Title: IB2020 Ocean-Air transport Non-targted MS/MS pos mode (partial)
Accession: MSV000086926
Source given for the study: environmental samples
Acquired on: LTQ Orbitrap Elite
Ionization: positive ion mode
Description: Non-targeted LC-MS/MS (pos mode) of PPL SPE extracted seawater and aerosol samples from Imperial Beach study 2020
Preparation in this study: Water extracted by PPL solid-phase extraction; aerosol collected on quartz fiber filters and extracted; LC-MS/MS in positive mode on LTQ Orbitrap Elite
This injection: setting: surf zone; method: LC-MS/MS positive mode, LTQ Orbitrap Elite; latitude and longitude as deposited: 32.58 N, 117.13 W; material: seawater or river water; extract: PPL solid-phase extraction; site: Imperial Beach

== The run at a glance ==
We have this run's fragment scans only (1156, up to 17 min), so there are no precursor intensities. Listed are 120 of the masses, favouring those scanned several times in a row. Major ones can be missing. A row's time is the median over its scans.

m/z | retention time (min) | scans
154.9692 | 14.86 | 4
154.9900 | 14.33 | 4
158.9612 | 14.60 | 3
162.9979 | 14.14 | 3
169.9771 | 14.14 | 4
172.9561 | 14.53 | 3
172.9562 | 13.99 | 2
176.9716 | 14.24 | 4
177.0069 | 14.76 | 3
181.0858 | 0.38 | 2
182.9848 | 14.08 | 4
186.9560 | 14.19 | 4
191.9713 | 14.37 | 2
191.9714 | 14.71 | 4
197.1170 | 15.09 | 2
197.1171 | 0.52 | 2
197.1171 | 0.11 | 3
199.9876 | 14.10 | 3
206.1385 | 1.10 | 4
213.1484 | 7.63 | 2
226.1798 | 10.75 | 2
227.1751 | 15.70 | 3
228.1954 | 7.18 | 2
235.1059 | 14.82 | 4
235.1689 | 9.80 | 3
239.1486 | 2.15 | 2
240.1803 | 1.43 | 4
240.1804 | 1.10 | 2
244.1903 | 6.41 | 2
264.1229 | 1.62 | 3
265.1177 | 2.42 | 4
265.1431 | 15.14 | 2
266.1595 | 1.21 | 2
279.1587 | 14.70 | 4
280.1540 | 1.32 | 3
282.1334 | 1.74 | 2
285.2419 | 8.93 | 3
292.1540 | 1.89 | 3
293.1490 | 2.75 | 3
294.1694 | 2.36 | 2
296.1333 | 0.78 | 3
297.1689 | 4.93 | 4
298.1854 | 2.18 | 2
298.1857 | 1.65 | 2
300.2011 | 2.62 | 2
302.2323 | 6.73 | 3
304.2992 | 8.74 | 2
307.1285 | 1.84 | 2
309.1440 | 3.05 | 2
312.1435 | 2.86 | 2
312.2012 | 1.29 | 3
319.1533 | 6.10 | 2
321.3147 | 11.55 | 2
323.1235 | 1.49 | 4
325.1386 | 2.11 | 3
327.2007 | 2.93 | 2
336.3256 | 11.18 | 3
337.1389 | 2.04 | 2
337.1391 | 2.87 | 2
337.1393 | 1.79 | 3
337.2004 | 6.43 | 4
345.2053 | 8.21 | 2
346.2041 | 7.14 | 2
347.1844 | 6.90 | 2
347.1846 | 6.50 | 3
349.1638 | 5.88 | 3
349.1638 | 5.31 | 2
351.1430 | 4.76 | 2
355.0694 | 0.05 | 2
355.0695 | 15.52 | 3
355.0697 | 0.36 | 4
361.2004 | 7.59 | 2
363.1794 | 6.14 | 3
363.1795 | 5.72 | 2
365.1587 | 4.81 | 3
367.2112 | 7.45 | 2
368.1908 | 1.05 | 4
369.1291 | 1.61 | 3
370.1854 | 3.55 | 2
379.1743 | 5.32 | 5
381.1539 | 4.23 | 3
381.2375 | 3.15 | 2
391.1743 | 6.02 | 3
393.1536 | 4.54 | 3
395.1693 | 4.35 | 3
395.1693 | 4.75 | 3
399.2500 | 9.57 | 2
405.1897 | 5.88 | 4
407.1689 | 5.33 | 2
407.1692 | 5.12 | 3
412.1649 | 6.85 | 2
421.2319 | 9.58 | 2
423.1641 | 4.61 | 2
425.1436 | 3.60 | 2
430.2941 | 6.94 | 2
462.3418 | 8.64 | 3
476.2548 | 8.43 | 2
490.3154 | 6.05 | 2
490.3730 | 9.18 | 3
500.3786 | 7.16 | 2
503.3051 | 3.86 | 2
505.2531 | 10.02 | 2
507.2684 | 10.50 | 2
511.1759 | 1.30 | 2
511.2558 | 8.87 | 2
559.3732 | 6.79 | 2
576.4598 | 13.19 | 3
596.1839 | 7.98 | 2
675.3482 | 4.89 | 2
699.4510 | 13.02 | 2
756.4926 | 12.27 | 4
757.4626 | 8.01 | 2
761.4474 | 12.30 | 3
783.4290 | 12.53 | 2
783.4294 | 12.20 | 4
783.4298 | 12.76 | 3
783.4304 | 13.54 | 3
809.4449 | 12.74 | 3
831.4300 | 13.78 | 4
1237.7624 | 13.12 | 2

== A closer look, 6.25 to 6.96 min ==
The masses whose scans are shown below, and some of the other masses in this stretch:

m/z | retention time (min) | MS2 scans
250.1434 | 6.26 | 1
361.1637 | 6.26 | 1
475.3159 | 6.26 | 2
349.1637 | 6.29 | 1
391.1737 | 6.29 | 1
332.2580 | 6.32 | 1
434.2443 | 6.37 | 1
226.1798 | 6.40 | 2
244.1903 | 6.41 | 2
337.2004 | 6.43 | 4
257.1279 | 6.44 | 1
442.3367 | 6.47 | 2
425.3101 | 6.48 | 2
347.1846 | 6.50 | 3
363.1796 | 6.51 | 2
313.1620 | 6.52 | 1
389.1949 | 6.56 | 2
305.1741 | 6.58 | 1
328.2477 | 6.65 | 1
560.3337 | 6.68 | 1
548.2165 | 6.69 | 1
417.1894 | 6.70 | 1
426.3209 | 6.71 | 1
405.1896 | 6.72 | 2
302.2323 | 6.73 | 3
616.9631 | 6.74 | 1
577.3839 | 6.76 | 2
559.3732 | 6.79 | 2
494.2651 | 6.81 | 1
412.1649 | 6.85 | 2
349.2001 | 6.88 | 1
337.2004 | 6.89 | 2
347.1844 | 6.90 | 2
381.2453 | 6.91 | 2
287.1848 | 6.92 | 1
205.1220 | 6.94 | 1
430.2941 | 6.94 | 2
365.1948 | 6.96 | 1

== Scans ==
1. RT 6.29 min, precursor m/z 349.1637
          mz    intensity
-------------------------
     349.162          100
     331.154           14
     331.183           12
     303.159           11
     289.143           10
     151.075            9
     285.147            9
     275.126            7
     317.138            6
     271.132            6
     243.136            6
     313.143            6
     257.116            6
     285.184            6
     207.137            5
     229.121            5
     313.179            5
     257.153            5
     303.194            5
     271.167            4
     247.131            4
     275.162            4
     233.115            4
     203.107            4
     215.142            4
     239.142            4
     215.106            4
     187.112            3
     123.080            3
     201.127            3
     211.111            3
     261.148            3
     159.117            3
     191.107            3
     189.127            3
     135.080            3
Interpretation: Fragments: 285.147 C18H21O3+, 275.126 C16H19O4+, 151.075 C9H11O2+. C19H25O6+; most likely C19H24O6 as [M+H]+. No structure assigned.

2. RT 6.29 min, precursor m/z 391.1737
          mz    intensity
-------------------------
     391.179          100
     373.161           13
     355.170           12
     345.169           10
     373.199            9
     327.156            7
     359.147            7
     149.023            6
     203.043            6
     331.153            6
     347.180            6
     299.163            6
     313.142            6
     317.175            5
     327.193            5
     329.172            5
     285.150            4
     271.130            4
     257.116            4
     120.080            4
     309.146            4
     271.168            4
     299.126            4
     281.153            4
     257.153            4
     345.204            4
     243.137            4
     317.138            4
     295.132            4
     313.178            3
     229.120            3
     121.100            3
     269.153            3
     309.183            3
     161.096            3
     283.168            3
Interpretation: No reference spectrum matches. No confident formula. Mass differences fit H2O to 373.161, CH4O to 359.147, CH2O2 + H2O to 327.156, C6H10O5 to 229.120. By mass alone: 121.100 C9H13+, 120.080 C8H10N+. Possible markers: 120.080 (phenylalanine immonium).

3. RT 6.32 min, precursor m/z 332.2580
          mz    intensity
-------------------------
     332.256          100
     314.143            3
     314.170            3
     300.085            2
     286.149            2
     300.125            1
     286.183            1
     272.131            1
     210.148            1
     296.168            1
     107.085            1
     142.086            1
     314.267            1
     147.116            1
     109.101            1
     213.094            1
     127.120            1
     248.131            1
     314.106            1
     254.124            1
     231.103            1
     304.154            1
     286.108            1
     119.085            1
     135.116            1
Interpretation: Fragment formulas: 210.148 C12H20NO2+, 147.116 C11H15+, 142.086 C7H12NO2+, 107.085 C8H11+. Best ion formula, uncertain: C21H34NO2+.

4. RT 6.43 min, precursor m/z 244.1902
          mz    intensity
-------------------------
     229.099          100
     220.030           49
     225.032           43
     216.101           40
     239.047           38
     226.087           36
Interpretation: Best ion formula, uncertain: C13H26NO3+. A better scan would help confirm this.

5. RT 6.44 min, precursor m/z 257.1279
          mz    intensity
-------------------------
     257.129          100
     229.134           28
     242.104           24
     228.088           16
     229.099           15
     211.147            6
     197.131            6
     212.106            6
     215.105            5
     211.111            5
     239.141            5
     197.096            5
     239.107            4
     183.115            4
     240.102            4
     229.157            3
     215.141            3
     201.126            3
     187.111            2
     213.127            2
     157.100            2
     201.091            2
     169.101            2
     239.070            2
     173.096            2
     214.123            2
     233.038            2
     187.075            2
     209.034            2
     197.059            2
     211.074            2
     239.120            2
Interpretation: Fragments: 215.105 C14H15O2+, 212.106 C14H14NO+, 197.096 C14H13O+. The ion is C15H17N2O2+.

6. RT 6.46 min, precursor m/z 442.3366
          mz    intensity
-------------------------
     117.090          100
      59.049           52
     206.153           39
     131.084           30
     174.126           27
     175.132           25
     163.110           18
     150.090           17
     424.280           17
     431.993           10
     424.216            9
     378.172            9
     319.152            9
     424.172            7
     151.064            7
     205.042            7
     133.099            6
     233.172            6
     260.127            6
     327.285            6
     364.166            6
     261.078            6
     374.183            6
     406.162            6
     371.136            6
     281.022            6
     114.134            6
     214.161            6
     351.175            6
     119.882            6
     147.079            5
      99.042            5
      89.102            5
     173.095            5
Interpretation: Assigned ions: 206.153 C13H20NO+, 131.084 C10H11+, 117.090 C6H13O2+, 59.049 C3H7O+. Best ion formula, uncertain: C21H48NO8+. Class: Organooxygen compounds.

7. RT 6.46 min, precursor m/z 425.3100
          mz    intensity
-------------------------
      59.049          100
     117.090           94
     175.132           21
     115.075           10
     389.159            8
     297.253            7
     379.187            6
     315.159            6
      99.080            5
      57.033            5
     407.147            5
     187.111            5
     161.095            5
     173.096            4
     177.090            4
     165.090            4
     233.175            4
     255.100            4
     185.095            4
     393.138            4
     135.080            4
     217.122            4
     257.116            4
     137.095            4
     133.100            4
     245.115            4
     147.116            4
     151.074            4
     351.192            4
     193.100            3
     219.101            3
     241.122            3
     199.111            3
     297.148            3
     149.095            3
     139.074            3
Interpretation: Fragments: 175.132 C9H19O3+, 117.090 C6H13O2+, 115.075 C6H11O2+, 59.049 C3H7O+. Tentative: PPG (7) (C21H44O8, [M+H]+), C(C)(COC(C)COC(C)COC(C)COC(C)CO)OCC(C)OCC(C)O, or a close isomer.

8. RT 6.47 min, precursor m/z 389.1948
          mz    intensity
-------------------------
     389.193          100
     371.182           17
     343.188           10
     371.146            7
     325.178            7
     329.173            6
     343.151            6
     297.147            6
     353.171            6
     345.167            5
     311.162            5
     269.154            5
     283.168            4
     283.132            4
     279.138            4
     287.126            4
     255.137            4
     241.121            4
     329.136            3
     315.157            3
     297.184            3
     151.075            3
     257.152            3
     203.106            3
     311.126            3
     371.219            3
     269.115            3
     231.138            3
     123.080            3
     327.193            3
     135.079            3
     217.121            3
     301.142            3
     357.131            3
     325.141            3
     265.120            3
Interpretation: Assigned product ions: 371.182 C22H27O5+, 343.188 C21H27O4+, 329.173 C20H25O4+, 325.178 C21H25O3+. C22H29O6+; most likely C22H28O6 as [M+H]+. No structure assigned.
Candidates for C22H28O6 [M+H]+, with the chance of each:
  Quassin, COC1=CC(C)C2CC3OC(=O)CC4C(C)=C(OC)C(=O)C(C2(C)C1=O)C34C (47%)
  COC1=CC(C)C2CC3OC(=O)C=C4C(C)C5OCOC5C(C43C)C2(C)C1=O (14%)
  CC(C)C1(C)CC2OC23C2(C)CCC4=C(COC4=O)C2CC2OC23C1(O)C=O (3%)
  CC=C(C)C1(OCC)OC2CC3(C)OC(=CC3=O)C(C)=CC3OC(=O)C1(C)C32 (3%)
  none of these (33%)

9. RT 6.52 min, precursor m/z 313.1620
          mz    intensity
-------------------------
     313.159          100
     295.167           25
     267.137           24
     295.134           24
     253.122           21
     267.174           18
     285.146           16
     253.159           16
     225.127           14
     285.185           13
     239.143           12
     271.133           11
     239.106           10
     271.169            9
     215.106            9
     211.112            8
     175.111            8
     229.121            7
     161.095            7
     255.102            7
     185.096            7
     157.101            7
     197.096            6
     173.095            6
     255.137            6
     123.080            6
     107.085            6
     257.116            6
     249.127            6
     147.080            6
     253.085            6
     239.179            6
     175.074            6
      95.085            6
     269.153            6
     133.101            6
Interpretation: Best ion formula, uncertain: C14H26NaO6+. A better scan would help confirm this.

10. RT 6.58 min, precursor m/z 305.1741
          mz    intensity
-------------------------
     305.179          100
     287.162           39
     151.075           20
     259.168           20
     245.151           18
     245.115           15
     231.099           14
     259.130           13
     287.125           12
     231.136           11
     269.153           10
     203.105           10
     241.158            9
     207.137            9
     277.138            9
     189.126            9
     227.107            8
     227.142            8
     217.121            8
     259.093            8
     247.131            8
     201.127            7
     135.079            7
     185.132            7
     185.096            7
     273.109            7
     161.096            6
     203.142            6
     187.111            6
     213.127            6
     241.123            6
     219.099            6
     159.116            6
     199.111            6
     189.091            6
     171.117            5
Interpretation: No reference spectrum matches. Formula candidates: C18H25O4+, score 0.92. Mass differences fit H2O to 287.162, 2 H2O to 269.153, CH2O2 to 259.168, C2H4O2 to 245.151. By mass alone: 159.116 C12H15+, 151.075 C9H11O2+, 135.079 C9H11O+.

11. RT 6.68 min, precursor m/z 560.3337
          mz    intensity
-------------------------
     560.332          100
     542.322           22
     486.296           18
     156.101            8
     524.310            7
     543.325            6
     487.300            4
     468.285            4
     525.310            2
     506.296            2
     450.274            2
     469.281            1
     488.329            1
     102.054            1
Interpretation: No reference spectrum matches. No confident formula. Mass differences fit H2O to 542.322, 2 H2O to 524.310. By mass alone: 156.101 C8H14NO2+.

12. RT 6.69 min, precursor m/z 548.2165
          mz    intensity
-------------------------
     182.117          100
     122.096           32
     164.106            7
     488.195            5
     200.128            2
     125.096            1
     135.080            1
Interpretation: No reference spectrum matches. Formula candidates: C20H38NO16+, score 0.39. By mass alone: 164.106 C10H14NO+, 122.096 C8H12N+.

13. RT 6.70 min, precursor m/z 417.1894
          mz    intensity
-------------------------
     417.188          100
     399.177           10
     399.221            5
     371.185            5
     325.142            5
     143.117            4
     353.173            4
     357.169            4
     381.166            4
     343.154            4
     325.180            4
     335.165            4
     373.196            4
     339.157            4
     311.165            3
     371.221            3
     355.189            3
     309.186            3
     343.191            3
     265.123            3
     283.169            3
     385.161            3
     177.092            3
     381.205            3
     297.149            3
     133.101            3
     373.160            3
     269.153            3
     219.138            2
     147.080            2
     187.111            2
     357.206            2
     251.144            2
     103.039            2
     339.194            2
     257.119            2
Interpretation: Assigned ions: 399.177 C23H27O6+, 353.173 C22H25O4+, 325.142 C20H21O4+. Best ion formula, uncertain: C23H29O7+.

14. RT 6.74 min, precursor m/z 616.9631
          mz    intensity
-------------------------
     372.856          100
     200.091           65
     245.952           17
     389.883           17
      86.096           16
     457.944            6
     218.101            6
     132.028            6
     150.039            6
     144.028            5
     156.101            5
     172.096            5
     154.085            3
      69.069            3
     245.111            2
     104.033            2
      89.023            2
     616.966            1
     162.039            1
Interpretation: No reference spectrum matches. No confident formula. By mass alone: 144.028 C5H6NO4+, 86.096 C5H12N+. Possible markers: 86.096 (leucine or isoleucine immonium).

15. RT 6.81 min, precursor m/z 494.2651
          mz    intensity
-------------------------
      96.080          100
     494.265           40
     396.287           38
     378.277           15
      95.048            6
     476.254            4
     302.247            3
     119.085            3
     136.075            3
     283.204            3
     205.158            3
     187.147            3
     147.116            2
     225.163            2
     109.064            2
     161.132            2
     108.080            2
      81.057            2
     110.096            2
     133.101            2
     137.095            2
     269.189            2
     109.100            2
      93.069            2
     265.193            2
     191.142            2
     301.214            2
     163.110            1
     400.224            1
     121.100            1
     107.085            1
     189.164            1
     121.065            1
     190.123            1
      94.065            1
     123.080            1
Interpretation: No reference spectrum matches. Formula candidates: C26H41NO6P+, score 0.73. Top candidate: [M+H]+ of C26H40NO6P. Assuming C26H41NO6P+: assigned ions: 476.254 C26H39NO5P+, 396.287 C26H38NO2+, 96.080 C6H10N+, 95.048 C6H7O+. Mass differences fit H3PO4 to 396.287.

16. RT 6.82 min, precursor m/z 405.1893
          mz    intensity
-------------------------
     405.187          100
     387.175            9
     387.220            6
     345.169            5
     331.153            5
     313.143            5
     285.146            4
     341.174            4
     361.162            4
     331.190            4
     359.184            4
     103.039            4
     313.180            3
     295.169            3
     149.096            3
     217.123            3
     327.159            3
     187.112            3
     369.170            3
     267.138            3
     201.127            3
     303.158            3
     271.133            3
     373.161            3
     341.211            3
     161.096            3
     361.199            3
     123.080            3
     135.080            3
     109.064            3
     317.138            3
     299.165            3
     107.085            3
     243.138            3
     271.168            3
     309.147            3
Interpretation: The ion is C22H29O7+. A better scan would help confirm this.

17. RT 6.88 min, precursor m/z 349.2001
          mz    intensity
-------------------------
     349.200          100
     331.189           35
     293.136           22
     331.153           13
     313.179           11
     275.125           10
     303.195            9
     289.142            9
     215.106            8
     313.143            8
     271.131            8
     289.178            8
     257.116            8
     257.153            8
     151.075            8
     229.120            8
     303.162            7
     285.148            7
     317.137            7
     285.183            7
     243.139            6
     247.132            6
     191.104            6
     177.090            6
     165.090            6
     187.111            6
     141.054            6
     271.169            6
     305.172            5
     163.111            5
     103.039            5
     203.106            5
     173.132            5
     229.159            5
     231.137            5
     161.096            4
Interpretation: C20H29O5+; most likely C20H28O5 as [M+H]+. No structure assigned.

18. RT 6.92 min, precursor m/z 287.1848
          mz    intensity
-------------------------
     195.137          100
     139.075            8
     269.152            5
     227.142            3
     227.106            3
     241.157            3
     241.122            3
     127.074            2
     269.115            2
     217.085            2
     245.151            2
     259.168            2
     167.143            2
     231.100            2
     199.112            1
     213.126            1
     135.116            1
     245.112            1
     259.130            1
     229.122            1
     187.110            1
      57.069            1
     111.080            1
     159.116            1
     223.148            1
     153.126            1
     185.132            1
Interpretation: Best ion formula, uncertain: C15H27O5+. A better scan would help confirm this.

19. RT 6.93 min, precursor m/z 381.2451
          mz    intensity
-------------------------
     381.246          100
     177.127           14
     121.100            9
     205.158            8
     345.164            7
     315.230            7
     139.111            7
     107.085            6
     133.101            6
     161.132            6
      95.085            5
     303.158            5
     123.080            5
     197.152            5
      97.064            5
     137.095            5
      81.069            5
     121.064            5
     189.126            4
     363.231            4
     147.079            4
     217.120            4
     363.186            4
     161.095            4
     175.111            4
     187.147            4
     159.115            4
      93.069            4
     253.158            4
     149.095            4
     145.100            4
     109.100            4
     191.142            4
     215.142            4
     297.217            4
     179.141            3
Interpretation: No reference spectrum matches. No confident formula. By mass alone: 161.132 C12H17+, 139.111 C9H15O+, 133.101 C10H13+, 121.100 C9H13+, 107.085 C8H11+.

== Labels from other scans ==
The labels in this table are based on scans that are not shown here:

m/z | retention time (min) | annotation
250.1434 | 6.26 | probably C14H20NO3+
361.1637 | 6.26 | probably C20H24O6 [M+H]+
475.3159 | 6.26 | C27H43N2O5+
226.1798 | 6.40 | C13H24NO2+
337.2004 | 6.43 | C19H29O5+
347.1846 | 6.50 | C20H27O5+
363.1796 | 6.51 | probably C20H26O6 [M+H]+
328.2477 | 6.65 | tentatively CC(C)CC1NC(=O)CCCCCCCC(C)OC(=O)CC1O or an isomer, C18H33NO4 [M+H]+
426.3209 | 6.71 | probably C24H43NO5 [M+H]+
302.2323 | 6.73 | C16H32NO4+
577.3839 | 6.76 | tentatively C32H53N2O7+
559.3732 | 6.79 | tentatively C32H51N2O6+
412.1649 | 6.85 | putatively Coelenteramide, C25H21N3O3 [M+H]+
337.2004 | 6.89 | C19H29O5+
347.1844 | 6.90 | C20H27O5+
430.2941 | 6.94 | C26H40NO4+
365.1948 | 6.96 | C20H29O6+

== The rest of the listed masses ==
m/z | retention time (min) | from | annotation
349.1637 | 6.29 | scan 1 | probably C19H24O6 [M+H]+
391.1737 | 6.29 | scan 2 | unassigned
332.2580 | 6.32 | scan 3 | tentatively C21H34NO2+
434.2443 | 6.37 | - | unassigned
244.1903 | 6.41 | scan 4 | tentatively C13H26NO3+
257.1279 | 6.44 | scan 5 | probably C15H17N2O2+
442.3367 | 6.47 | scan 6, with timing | probably [M+NH4]+ of the molecule that gives 425.3101 (tentatively PPG (7) or an isomer), usually a lab contaminant
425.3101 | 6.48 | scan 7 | tentatively PPG (7) or an isomer, C21H44O8 [M+H]+, usually a lab contaminant
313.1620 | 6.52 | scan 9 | tentatively C14H26NaO6+
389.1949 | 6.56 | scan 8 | probably C22H28O6 [M+H]+
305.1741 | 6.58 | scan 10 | unassigned
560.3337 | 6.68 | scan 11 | unassigned
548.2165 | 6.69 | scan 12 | unassigned
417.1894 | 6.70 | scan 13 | tentatively C23H29O7+
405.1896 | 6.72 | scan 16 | probably C22H29O7+
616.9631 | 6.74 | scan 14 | unassigned
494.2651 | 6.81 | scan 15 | unassigned
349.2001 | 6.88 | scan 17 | probably C20H28O5 [M+H]+
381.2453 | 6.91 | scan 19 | unassigned
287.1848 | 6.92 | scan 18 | tentatively C15H27O5+
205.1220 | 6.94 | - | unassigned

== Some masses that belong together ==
- At 6.48 min, 2 masses probably come from one molecule, tentatively PPG (7) or an isomer (C21H44O8), usually a lab contaminant: 425.3101 [M+H]+ and 442.3367 [M+NH4]+.